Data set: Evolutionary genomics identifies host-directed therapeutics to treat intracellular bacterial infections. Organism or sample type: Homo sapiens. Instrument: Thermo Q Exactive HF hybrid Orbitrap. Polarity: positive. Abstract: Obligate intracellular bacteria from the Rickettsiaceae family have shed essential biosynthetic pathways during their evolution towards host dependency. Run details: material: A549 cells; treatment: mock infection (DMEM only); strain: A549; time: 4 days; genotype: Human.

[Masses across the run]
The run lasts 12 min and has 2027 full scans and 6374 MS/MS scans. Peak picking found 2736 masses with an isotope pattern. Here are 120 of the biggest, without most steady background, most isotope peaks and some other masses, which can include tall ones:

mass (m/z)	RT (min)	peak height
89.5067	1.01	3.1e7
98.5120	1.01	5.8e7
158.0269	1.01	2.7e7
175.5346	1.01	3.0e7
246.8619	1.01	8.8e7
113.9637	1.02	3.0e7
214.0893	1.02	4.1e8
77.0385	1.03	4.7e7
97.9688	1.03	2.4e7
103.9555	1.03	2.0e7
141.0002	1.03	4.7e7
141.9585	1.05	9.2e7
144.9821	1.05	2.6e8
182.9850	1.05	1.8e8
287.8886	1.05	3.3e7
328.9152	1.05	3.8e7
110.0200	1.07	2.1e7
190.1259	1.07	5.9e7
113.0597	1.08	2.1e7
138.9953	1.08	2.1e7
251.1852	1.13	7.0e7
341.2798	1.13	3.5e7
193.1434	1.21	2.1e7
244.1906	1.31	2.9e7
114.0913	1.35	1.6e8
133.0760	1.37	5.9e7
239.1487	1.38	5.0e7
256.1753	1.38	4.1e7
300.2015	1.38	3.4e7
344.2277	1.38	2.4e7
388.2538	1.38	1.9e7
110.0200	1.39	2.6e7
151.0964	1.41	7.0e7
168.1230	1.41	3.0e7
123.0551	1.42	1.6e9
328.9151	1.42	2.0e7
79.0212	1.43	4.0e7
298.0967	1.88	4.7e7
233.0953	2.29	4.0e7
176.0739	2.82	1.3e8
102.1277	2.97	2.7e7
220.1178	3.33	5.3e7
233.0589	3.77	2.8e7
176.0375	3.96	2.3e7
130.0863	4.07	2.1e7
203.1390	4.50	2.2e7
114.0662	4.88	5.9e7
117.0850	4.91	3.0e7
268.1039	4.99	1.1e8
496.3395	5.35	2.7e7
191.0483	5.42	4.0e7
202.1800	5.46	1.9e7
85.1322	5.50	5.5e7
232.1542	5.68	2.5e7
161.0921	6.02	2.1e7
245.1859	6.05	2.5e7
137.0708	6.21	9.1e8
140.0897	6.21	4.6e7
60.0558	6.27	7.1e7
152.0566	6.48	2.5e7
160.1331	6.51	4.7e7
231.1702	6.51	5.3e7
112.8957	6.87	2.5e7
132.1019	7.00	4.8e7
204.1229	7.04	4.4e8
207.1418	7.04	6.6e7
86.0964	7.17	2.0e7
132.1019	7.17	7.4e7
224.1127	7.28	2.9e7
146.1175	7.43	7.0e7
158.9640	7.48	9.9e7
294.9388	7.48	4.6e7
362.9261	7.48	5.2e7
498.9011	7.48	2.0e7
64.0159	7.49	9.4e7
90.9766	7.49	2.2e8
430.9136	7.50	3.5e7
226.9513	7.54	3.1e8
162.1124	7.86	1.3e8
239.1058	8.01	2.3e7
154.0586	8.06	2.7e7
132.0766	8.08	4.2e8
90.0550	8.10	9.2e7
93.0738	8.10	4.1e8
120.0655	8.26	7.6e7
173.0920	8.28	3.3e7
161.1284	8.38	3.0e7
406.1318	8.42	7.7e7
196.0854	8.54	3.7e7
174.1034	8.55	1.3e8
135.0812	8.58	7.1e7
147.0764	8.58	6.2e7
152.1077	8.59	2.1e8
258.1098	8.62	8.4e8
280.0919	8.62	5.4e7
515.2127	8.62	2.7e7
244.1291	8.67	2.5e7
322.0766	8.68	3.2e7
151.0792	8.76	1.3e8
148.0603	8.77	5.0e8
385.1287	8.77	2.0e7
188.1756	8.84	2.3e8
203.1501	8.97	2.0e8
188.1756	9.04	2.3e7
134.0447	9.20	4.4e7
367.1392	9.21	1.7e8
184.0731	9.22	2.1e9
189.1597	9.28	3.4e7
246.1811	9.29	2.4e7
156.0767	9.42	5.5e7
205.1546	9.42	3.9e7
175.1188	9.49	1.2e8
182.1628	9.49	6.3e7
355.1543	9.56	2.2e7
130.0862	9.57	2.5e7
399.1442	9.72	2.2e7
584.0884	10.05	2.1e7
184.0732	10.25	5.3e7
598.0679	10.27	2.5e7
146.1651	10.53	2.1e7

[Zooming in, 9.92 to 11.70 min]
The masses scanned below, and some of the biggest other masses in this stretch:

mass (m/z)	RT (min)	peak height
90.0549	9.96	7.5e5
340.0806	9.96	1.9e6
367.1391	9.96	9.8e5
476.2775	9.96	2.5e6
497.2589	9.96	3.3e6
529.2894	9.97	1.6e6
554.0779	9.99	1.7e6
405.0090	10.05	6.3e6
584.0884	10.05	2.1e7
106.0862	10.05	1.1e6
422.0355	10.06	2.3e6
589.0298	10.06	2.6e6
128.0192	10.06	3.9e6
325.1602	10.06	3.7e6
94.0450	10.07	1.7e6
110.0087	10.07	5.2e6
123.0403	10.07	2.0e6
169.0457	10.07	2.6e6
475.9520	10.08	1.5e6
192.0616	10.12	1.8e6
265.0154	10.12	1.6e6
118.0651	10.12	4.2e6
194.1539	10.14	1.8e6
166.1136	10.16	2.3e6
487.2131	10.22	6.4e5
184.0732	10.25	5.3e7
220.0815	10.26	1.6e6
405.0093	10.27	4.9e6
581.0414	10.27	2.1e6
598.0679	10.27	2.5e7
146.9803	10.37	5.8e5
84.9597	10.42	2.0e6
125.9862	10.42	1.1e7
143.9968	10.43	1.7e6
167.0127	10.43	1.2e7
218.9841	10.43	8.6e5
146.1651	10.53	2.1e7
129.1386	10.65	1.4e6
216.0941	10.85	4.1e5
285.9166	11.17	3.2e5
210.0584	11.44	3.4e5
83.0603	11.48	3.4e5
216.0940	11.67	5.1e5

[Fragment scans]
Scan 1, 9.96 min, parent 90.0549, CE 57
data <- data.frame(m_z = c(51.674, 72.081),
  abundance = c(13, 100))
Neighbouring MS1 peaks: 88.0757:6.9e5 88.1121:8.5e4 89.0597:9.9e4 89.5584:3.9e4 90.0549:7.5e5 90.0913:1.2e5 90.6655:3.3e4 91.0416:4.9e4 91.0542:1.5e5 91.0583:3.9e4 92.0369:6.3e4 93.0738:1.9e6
Best ion formula, uncertain: C3H8NO2+. Possibly formed in the source. Some main peaks are unassigned, so the spectrum may be mixed.

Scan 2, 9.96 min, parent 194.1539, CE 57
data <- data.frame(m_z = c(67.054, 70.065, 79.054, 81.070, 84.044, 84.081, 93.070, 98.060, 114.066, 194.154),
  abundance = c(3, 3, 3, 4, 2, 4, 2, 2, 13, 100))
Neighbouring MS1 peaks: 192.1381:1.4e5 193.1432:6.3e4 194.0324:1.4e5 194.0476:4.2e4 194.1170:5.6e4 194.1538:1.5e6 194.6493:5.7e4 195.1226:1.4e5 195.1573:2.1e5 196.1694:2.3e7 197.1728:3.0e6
Composition C12H20NO+; not identified further.
Assigned peaks: 67.054 C5H7+ (C7H13NO lost); 70.065 C4H8N+ (C8H12O lost); 79.054 C6H7+ (C6H13NO lost); 81.070 C6H9+ (C6H11NO lost); 84.044 C4H6NO+ (C8H14 lost); 84.081 C5H10N+ (C7H10O lost); 93.070 C7H9+ (C5H11NO lost); 98.060 C5H8NO+ (C7H12 lost); 194.154 precursor
Chance of each structure for C12H19NO [M+H]+: 38% 1-azatricyclo[7.3.1.05,13]tridecan-2-one, O=C1CCC2CCCC3CCCN1C32; 62% something else

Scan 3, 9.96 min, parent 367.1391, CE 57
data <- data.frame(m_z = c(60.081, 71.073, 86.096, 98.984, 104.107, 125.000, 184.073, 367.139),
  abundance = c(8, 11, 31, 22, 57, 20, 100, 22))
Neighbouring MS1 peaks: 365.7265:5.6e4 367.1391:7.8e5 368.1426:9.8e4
Best ion formula, uncertain: C10H29N2O8P2+.
Assigned peaks: 60.081 C3H10N+; 86.096 C5H12N+; 98.984 H4O4P+; 104.107 C5H14NO+; 125.000 C2H6O4P+; 184.073 C5H15NO4P+ (C5H14NO4P lost); 367.139 precursor

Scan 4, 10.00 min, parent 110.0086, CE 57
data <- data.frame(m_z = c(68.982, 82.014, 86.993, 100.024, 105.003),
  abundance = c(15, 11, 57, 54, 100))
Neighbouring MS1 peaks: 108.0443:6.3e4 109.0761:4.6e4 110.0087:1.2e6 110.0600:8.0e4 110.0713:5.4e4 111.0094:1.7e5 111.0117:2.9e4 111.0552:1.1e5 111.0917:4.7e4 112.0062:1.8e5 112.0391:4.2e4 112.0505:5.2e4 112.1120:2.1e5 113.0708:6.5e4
Probably not a sample metabolite as such: magnesium adduct ion, MgC3H4NO2+.

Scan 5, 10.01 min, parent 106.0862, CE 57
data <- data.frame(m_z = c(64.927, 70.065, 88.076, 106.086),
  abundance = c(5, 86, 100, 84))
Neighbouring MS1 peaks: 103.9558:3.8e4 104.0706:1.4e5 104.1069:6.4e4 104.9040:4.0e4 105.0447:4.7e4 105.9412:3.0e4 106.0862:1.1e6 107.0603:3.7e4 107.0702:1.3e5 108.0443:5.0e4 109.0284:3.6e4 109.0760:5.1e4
Likely Diethanolamine, OCCNCCO (C4H11NO2, [M+H]+).
Assigned peaks: 70.065 C4H8N+ (2 H2O lost); 88.076 C4H10NO+ (H2O lost); 106.086 precursor
Chance of each structure for C4H11NO2 [M+H]+: 87% Diethanolamine, OCCNCCO; 13% something else

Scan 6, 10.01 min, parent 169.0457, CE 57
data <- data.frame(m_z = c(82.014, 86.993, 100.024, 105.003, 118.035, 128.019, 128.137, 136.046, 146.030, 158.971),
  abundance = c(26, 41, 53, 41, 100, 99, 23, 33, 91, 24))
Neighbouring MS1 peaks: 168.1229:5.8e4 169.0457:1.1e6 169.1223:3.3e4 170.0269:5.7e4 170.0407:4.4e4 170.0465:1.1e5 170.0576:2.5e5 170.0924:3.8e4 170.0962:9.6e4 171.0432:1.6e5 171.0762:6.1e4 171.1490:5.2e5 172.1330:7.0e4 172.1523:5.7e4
Probably not a sample metabolite as such: magnesium adduct ion, MgC5H9N2O3+.

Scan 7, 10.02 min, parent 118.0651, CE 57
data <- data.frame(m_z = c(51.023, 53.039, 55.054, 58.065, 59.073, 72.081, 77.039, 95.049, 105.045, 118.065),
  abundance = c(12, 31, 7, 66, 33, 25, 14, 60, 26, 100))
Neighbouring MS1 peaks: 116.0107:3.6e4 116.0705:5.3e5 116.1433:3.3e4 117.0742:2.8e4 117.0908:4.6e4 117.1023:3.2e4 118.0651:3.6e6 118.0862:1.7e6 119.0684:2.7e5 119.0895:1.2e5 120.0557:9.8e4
Composition C8H8N+; not identified further.

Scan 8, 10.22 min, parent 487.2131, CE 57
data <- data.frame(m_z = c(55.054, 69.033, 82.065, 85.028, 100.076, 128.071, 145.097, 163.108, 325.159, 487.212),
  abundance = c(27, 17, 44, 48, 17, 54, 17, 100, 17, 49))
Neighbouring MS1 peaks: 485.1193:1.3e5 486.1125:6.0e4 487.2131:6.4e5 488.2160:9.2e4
[M+H]+ of C18H34N2O13; probably Glucosylgalactosyl hydroxylysine, NCC(CCC(N)C(=O)O)OC1OC(CO)C(O)C(O)C1OC1OC(CO)C(O)C(O)C1O or a near isomer. Likely class: Fatty Acyls.
Assigned peaks: 55.054 C4H7+; 69.033 C4H5O+; 82.065 C5H8N+; 85.028 C4H5O2+; 100.076 C5H10NO+; 128.071 C6H10NO2+; 145.097 C6H13N2O2+; 163.108 C6H15N2O3+; 487.212 precursor
Chance of each structure for C18H34N2O13 [M+H]+: 35% Glucosylgalactosyl hydroxylysine, NCC(CCC(N)C(=O)O)OC1OC(CO)C(O)C(O)C1OC1OC(CO)C(O)C(O)C1O; 65% something else

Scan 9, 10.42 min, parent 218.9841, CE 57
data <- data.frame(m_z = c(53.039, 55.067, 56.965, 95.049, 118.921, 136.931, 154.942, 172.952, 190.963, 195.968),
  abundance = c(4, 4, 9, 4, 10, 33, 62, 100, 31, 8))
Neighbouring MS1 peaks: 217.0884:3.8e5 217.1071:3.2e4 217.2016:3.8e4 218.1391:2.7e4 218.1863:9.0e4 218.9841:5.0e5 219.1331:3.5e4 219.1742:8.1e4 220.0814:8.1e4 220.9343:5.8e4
Reads as inorganic or metal-containing ion.

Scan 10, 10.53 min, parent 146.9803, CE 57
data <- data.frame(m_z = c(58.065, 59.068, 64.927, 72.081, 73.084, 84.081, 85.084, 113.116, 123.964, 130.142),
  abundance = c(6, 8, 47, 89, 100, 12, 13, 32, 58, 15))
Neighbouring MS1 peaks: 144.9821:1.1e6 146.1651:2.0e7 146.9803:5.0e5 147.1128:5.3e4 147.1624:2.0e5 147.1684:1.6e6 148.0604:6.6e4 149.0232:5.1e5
No annotation. The spectrum may be mixed.

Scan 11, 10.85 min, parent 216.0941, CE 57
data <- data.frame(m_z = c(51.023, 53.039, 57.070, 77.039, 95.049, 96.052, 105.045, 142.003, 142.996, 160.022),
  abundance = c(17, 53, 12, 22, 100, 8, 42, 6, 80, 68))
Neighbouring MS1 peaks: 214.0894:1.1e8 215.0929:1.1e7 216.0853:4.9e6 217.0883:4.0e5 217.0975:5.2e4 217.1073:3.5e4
Unassigned. The spectrum may be mixed.

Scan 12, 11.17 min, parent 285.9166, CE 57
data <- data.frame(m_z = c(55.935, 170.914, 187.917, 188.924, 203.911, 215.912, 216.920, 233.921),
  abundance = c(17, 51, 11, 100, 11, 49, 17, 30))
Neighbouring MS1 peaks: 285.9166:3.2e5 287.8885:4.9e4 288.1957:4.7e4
Reads as inorganic or metal-containing ion.

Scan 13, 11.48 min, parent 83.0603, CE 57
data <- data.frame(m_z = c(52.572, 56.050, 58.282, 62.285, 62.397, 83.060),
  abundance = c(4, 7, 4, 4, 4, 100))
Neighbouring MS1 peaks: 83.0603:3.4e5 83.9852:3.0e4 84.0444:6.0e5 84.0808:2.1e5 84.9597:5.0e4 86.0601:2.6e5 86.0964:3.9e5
Composition C4H7N2+; not identified further. Possibly formed in the source.

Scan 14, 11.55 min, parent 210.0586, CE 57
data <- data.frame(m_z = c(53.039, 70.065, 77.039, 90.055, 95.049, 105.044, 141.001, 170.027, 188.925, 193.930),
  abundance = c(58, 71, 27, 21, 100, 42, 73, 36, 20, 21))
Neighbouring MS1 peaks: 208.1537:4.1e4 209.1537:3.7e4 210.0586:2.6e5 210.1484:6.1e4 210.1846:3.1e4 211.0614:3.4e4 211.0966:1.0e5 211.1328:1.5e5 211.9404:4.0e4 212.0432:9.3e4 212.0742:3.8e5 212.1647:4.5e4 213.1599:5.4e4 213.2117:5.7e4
Composition C10H12NO2S+; not identified further. This scan alone may not settle the call.
Assigned peaks: 53.039 C4H5+ (C6H7NO2S lost); 70.065 C4H8N+ (C6H4O2S lost); 77.039 C6H5+ (C4H7NO2S lost); 90.055 C3H8NO2+ (C7H4S lost); 95.049 C6H7O+ (C4H5NOS lost); 141.001 C6H5O2S+ (C4H7N lost); 170.027 C7H8NO2S+ (C3H4 lost)

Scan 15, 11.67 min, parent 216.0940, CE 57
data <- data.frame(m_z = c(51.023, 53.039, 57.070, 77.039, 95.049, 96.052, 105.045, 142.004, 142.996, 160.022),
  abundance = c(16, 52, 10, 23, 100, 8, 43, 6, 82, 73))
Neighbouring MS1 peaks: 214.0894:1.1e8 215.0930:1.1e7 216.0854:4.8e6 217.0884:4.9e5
Unknown. The spectrum may be mixed.

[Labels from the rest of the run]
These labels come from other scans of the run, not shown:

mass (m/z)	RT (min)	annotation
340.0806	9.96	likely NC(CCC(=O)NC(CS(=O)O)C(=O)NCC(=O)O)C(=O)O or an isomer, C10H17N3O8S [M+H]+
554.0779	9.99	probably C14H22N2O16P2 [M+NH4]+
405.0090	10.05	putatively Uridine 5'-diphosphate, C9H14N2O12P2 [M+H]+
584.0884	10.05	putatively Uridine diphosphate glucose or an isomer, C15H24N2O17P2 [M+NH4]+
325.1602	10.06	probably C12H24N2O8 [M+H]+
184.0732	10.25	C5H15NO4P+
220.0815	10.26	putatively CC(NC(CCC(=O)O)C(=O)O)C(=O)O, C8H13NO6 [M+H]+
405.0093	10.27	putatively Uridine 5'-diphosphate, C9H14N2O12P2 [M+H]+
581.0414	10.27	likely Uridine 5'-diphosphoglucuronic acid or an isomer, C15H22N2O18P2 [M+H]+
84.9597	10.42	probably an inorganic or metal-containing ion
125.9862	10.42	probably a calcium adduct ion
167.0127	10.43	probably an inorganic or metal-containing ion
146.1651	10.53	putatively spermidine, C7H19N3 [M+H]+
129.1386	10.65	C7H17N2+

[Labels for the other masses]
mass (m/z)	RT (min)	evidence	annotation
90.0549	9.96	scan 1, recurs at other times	tentatively C3H8NO2+ (the spectrum may be mixed) (perhaps background, or a peak's tail)
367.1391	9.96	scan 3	tentatively C10H29N2O8P2+
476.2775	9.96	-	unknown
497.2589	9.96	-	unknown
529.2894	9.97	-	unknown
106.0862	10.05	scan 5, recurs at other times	likely Diethanolamine, C4H11NO2 [M+H]+, usually a lab contaminant (perhaps background, or a peak's tail)
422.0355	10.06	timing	probably [M+NH4]+ of the molecule that gives 405.0090 (putatively Uridine 5'-diphosphate)
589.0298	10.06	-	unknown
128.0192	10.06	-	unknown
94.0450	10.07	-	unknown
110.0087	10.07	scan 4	probably a magnesium adduct ion
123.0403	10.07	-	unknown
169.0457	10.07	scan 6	probably a magnesium adduct ion
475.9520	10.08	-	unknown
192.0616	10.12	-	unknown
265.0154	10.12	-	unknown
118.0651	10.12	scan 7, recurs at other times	probably C8H8N+ (perhaps background, or a peak's tail)
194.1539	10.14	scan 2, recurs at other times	C12H20NO+ (perhaps background, or a peak's tail)
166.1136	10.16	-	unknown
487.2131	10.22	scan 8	likely Glucosylgalactosyl hydroxylysine or an isomer, C18H34N2O13 [M+H]+
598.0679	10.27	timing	probably [M+NH4]+ of the molecule that gives 581.0414 (likely Uridine 5'-diphosphoglucuronic acid or an isomer)
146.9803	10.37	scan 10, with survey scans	probably an isotope peak of 144.9821
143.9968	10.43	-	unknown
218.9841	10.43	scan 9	probably an inorganic or metal-containing ion
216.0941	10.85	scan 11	unknown
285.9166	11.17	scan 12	probably an inorganic or metal-containing ion
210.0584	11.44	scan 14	probably C10H12NO2S+
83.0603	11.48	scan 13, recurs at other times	probably C4H7N2+ (perhaps background, or a peak's tail)
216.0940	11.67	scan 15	unknown

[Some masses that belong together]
- At 10.05 min, 2 masses probably come from one molecule, putatively Uridine 5'-diphosphate (C9H14N2O12P2): 405.0090 [M+H]+ and 422.0355 [M+NH4]+.
- At 10.27 min, 2 masses probably come from one molecule, likely Uridine 5'-diphosphoglucuronic acid or an isomer (C15H22N2O18P2): 581.0414 [M+H]+ and 598.0679 [M+NH4]+.